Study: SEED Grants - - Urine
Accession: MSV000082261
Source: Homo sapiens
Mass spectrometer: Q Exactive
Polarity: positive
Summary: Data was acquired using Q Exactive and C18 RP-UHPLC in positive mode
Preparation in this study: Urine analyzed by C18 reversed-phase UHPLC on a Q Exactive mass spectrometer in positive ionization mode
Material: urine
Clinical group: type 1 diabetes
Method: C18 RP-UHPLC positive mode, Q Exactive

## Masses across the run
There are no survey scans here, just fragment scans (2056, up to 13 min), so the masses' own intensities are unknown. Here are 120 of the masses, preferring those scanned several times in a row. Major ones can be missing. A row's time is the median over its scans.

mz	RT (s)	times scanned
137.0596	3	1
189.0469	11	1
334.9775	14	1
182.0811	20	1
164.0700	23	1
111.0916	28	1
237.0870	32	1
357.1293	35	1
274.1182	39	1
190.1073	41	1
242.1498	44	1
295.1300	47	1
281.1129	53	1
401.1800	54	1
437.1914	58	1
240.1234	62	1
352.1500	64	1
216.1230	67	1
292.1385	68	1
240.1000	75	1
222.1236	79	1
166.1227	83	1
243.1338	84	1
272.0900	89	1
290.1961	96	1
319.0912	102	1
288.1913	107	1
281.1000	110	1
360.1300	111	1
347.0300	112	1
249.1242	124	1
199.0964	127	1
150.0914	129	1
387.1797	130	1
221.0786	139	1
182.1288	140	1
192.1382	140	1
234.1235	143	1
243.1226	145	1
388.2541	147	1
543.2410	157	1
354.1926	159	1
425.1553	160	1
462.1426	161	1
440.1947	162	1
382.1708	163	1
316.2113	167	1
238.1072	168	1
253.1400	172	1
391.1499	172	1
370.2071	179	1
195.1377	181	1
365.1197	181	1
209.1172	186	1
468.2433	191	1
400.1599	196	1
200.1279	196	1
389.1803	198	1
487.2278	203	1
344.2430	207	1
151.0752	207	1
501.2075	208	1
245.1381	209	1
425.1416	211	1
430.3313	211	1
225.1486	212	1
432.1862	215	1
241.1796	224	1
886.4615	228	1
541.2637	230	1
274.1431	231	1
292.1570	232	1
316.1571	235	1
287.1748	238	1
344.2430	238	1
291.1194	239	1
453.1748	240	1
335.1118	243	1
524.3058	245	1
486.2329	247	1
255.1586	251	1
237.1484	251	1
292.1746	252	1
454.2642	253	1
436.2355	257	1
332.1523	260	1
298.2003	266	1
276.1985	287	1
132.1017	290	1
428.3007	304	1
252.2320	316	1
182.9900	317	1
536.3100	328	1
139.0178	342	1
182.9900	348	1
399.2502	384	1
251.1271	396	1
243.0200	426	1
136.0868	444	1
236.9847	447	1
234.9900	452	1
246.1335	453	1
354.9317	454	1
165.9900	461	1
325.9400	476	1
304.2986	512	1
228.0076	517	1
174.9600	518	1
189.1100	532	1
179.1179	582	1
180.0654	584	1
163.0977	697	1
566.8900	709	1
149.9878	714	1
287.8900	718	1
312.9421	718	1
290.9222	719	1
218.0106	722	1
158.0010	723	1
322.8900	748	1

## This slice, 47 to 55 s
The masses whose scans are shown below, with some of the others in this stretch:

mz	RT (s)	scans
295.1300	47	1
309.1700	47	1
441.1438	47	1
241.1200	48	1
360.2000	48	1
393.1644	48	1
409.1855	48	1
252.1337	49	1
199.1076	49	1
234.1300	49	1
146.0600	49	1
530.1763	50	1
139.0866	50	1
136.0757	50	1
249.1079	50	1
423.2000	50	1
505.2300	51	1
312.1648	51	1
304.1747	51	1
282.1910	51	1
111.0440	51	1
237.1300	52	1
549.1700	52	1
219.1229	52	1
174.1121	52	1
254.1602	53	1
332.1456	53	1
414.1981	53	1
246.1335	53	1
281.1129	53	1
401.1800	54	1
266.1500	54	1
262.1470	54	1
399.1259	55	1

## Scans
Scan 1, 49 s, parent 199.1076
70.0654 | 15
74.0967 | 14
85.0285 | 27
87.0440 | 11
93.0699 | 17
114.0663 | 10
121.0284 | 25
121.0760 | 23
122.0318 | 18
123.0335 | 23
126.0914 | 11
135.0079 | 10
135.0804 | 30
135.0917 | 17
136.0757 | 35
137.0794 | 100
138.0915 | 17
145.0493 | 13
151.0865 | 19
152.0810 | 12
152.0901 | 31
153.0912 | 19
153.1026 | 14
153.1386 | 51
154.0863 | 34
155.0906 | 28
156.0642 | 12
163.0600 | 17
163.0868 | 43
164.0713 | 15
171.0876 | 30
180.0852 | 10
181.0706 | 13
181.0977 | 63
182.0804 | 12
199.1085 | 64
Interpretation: C9H15N2O3+; most likely C9H14N2O3 as [M+H]+. No structure assigned.

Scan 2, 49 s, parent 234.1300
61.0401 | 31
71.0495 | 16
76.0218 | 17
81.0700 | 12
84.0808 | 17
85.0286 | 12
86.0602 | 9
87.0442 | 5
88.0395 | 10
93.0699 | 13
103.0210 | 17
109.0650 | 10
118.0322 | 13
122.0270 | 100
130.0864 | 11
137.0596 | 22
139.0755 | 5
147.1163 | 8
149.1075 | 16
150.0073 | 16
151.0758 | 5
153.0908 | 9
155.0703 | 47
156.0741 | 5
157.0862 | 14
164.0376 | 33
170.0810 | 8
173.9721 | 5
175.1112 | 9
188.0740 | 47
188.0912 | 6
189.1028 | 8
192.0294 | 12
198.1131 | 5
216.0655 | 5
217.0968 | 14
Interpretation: By mass alone: 147.1163 C11H15+, 93.0699 C7H9+, 84.0808 C5H10N+, 81.0700 C6H9+.

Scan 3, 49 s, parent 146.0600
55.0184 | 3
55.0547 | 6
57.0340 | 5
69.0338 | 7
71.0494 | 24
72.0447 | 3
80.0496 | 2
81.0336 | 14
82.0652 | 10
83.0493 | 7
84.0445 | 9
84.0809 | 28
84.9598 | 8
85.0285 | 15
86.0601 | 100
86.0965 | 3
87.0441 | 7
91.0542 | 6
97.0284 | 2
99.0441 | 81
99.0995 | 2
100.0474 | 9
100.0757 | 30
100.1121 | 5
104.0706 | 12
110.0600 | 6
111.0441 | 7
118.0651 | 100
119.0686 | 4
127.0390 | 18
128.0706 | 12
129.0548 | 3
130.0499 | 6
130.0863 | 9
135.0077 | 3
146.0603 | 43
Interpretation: Composition C9H8NO+; not identified further. Possibly formed in the source.

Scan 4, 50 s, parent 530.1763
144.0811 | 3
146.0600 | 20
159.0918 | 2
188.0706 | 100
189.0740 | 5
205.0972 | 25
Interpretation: Ranked ion formulas (unconfirmed): C25H28N3O10+ 0.33.

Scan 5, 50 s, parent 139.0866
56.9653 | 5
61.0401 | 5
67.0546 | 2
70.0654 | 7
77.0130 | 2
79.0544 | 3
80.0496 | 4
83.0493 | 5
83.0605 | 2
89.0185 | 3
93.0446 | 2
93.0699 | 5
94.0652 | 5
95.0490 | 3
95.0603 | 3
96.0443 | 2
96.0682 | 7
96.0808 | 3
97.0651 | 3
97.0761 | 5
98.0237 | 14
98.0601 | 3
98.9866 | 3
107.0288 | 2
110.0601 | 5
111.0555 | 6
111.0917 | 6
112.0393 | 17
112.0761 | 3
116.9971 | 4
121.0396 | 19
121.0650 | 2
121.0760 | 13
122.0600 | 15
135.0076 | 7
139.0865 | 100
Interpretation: C7H11N2O+; most likely C7H10N2O as [M+H]+. No structure assigned.
Annotated peaks:
  139.0865 precursor
  122.0600 C7H8NO+ (loss of NH3)
  121.0760 C7H9N2+ (loss of H2O)
  112.0761 C6H10NO+ (loss of HCN)
  111.0917 C6H11N2+ (loss of CO)
  111.0555 C5H7N2O+ (loss of C2H4)
  110.0601 C6H8NO+ (loss of CH3N)
  98.0601 C5H8NO+ (loss of C2H3N)
  97.0761 C5H9N2+ (loss of C2H2O)
  97.0651 C6H9O+ (loss of CH2N2)
  96.0808 C6H10N+ (loss of HNCO)
  96.0443 C5H6NO+ (loss of C2H5N)
  95.0603 C5H7N2+ (loss of C2H4O)
  95.0490 C6H7O+ (loss of CH4N2)
  94.0652 C6H8N+ (loss of CH3NO)
  93.0446 C5H5N2+ (loss of C2H6O)
  83.0605 C4H7N2+ (loss of C3H4O)
  83.0493 C5H7O+ (loss of C2H4N2)
  80.0496 C5H6N+ (loss of C2H5NO)
  79.0544 C6H7+ (loss of CH4N2O)
  77.0130 C4HN2+
  70.0654 C4H8N+ (loss of C3H3NO)
  67.0546 C5H7+ (loss of C2H4N2O)
Ranked candidates for C7H10N2O [M+H]+:
  0.19 Pyracrimycin A, NC(=O)C=CC1=NCCC1
  0.09 3-amino-5,6,7,7a-tetrahydro-1H-pyrrolizin-1-one, NC1=CC(=O)C2CCCN12
  0.05 1,2,3,3a,4,6-hexahydroindazol-5-one, O=C1CC=C2NNCC2C1
  0.67 other

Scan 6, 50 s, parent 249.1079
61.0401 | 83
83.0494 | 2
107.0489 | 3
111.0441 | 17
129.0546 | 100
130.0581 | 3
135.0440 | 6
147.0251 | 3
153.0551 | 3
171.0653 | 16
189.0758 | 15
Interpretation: C9H17N2O6+; most likely C9H16N2O6 as [M+H]+. No structure assigned.
Annotated peaks:
  189.0758 C8H13O5+ (loss of CH4N2O)
  171.0653 C8H11O4+ (loss of CH6N2O2)
  135.0440 C8H7O2+
  129.0546 C6H9O3+
  111.0441 C6H7O2+

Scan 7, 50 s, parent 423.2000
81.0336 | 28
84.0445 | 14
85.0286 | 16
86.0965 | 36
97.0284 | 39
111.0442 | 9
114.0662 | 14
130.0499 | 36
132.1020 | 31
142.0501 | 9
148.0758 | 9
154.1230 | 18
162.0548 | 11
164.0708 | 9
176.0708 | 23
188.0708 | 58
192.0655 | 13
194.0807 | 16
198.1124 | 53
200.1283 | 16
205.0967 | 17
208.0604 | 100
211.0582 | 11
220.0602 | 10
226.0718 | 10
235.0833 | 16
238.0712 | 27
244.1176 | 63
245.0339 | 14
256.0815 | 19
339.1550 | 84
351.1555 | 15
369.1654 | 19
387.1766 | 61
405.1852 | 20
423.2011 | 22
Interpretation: By mass alone: 154.1230 C9H16NO+, 142.0501 C6H8NO3+, 132.1020 C6H14NO2+, 130.0499 C5H8NO3+, 114.0662 C4H8N3O+, 111.0442 C6H7O2+, 97.0284 C5H5O2+, 86.0965 C5H12N+, 85.0286 C4H5O2+, 84.0445 C4H6NO+, 81.0336 C5H5O+.

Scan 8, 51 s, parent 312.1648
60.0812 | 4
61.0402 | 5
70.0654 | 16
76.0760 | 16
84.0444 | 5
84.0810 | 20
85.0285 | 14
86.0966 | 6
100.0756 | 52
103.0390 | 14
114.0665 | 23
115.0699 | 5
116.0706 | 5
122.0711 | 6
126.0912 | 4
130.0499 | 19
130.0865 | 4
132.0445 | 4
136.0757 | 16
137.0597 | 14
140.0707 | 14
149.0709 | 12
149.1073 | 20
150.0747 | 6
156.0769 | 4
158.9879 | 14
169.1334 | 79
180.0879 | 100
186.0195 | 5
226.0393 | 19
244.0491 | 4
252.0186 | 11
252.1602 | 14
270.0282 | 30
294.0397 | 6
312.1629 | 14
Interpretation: Tentative composition C12H26NO8+. The call may need more than this one scan.

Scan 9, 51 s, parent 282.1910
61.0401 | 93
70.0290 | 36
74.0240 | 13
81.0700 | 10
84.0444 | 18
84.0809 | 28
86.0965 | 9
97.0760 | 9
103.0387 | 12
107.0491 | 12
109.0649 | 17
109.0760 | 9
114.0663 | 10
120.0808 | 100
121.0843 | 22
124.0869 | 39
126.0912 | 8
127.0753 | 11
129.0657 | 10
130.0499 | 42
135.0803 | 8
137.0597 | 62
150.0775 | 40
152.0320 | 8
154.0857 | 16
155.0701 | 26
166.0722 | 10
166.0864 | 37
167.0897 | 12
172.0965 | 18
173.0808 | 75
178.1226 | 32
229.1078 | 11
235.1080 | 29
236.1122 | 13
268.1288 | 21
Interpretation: By mass alone: 166.0722 C6H8N5O+, 150.0775 C6H8N5+, 129.0657 C5H9N2O2+, 124.0869 C6H10N3+, 114.0663 C4H8N3O+, 109.0760 C6H9N2+, 97.0760 C5H9N2+, 86.0965 C5H12N+, 81.0700 C6H9+, 74.0240 C2H4NO2+, 70.0290 C3H4NO+.

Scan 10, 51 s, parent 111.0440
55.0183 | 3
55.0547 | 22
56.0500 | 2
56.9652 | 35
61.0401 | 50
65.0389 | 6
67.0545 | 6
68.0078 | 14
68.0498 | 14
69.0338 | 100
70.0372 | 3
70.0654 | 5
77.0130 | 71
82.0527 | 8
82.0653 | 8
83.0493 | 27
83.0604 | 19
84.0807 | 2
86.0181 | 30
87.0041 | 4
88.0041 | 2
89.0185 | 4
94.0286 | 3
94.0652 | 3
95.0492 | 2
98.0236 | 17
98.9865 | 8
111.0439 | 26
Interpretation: C6H7O2+; most likely C6H6O2 as [M+H]+. No structure assigned.

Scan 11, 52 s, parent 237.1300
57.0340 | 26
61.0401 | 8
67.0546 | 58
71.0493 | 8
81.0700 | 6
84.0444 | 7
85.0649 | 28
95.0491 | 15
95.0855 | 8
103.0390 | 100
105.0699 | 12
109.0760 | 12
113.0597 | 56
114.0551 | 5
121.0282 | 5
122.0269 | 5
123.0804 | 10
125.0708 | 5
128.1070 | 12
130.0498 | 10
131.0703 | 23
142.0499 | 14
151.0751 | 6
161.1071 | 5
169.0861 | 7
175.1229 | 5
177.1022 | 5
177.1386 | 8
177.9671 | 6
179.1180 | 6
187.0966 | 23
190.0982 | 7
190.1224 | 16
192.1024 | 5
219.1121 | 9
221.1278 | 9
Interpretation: By mass alone: 123.0804 C8H11O+, 105.0699 C8H9+, 95.0855 C7H11+, 95.0491 C6H7O+, 85.0649 C5H9O+, 81.0700 C6H9+, 71.0493 C4H7O+, 67.0546 C5H7+, 57.0340 C3H5O+.

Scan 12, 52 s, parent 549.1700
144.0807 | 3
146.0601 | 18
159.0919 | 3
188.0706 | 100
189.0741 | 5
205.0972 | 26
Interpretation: Unassigned.

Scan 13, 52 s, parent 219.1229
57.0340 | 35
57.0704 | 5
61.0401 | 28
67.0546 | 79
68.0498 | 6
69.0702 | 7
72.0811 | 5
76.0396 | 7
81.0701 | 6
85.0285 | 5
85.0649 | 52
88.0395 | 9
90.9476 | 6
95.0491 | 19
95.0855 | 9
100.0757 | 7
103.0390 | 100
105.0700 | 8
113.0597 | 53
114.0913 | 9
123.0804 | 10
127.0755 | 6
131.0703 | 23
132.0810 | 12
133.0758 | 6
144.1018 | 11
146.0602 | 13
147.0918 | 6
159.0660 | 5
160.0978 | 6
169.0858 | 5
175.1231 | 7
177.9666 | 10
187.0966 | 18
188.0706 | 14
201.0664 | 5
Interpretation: Tentative composition C10H19O5+. This ion alone may not settle the call.
Annotated peaks:
  187.0966 C9H15O4+ (loss of CH4O)
  169.0858 C9H13O3+
  159.0660 C7H11O4+ (loss of C3H8O)
  131.0703 C6H11O3+ (loss of C4H8O2)
  127.0755 C7H11O2+ (loss of C3H8O3)
  123.0804 C8H11O+
  113.0597 C6H9O2+
  105.0700 C8H9+
  103.0390 C4H7O3+
  95.0855 C7H11+
  95.0491 C6H7O+
  85.0649 C5H9O+
  85.0285 C4H5O2+
  81.0701 C6H9+
  69.0702 C5H9+
  67.0546 C5H7+
  57.0704 C4H9+
  57.0340 C3H5O+

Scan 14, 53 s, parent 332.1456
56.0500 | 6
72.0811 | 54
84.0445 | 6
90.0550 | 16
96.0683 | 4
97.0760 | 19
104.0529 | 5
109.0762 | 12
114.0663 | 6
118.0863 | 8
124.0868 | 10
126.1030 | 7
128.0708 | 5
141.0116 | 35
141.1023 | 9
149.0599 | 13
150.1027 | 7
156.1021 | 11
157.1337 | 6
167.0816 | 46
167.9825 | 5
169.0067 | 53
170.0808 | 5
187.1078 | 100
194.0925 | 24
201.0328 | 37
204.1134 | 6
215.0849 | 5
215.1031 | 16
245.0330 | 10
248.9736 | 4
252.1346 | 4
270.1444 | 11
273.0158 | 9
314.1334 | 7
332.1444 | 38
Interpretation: Tentative composition C13H22N3O7+. The call may need more than this one scan.
Annotated peaks:
  332.1444 precursor
  270.1444 C12H20N3O4+ (loss of CH2O3)
  252.1346 C12H18N3O3+ (loss of CH4O4)
  215.1031 C9H15N2O4+
  204.1134 C11H14N3O+
  194.0925 C9H12N3O2+
  187.1078 C8H15N2O3+
  170.0808 C8H12NO3+
  167.0816 C8H11N2O2+
  157.1337 C8H17N2O+
  156.1021 C8H14NO2+
  150.1027 C8H12N3+
  149.0599 C9H9O2+
  141.1023 C7H13N2O+
  128.0708 C6H10NO2+
  126.1030 C6H12N3+
  124.0868 C6H10N3+
  118.0863 C5H12NO2+
  114.0663 C4H8N3O+
  109.0762 C6H9N2+
  97.0760 C5H9N2+
  90.0550 C3H8NO2+
  84.0445 C4H6NO+
  72.0811 C4H10N+
  56.0500 C3H6N+

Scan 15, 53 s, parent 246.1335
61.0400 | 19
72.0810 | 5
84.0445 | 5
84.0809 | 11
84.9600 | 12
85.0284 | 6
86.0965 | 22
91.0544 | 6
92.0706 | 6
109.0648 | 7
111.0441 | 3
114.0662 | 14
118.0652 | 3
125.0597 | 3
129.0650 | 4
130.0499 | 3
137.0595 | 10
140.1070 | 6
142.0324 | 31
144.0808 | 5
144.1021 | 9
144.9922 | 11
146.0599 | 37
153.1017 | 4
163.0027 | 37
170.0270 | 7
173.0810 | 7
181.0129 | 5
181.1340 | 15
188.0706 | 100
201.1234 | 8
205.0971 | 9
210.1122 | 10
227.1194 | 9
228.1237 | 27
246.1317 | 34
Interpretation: Losses from the precursor: H2O to 228.1237, C6H10O5 to 84.0809. By mass alone: 173.0810 C8H13O4+, 144.1021 C7H14NO2+, 140.1070 C8H14NO+, 114.0662 C4H8N3O+, 109.0648 C7H9O+, 92.0706 C3H10NO2+, 86.0965 C5H12N+, 85.0284 C4H5O2+, 84.0809 C5H10N+, 84.0445 C4H6NO+, 72.0810 C4H10N+.

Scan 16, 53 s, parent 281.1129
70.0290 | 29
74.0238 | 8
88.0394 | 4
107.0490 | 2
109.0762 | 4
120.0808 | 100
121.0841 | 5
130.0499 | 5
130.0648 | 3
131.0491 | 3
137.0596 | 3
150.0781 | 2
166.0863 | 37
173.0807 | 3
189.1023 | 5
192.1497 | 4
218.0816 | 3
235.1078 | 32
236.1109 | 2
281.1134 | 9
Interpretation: [M+H]+ of C13H16N2O5; best candidate, uncertain: beta-aspartyl-phenylalanine, NC(CC(=O)NC(Cc1ccccc1)C(=O)O)C(=O)O.
Annotated peaks:
  281.1134 precursor
  235.1078 C12H15N2O3+ (loss of CH2O2)
  189.1023 C11H13N2O+ (loss of C2H4O4)
  166.0863 C9H12NO2+
  130.0499 C5H8NO3+
  120.0808 C8H10N+
  74.0238 C2H4NO2+
  70.0290 C3H4NO+
Ranked candidates for C13H16N2O5 [M+H]+:
  0.61 beta-aspartyl-phenylalanine, NC(CC(=O)NC(Cc1ccccc1)C(=O)O)C(=O)O
  0.05 Asp-Phe, NC(CC(=O)O)C(=O)NC(Cc1ccccc1)C(=O)O
  0.34 other

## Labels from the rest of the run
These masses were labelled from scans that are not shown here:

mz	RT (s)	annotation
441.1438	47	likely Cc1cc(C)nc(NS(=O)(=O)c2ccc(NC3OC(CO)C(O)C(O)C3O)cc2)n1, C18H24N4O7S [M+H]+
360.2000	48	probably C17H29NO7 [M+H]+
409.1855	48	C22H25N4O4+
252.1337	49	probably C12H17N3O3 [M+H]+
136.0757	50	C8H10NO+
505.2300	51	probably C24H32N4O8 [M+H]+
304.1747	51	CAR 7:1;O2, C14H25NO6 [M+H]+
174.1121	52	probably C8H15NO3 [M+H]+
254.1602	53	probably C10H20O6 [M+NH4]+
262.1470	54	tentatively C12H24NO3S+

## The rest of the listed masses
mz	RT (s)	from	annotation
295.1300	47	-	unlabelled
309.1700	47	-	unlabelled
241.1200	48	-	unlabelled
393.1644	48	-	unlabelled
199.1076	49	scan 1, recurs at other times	probably C9H14N2O3 [M+H]+ (perhaps background, or a peak's tail)
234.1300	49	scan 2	unlabelled
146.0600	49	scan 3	probably C9H8NO+
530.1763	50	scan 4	unlabelled
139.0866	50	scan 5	probably C7H10N2O [M+H]+
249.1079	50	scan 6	probably C9H16N2O6 [M+H]+
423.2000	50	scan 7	unlabelled
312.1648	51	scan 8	tentatively C12H26NO8+
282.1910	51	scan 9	unlabelled
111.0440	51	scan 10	probably C6H6O2 [M+H]+
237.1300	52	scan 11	unlabelled
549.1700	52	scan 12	unlabelled
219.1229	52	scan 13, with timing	probably [M+H-H2O]+ of the molecule that gives 254.1602 (C10H20O6)
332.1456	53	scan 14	tentatively C13H22N3O7+
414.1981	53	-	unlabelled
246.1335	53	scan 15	unlabelled
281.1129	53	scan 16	tentatively beta-aspartyl-phenylalanine, C13H16N2O5 [M+H]+
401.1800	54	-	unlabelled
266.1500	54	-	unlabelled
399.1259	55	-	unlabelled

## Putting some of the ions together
- At 53 s, 2 masses probably come from one molecule, C10H20O6: 254.1602 [M+NH4]+ and 219.1229 [M+H-H2O]+.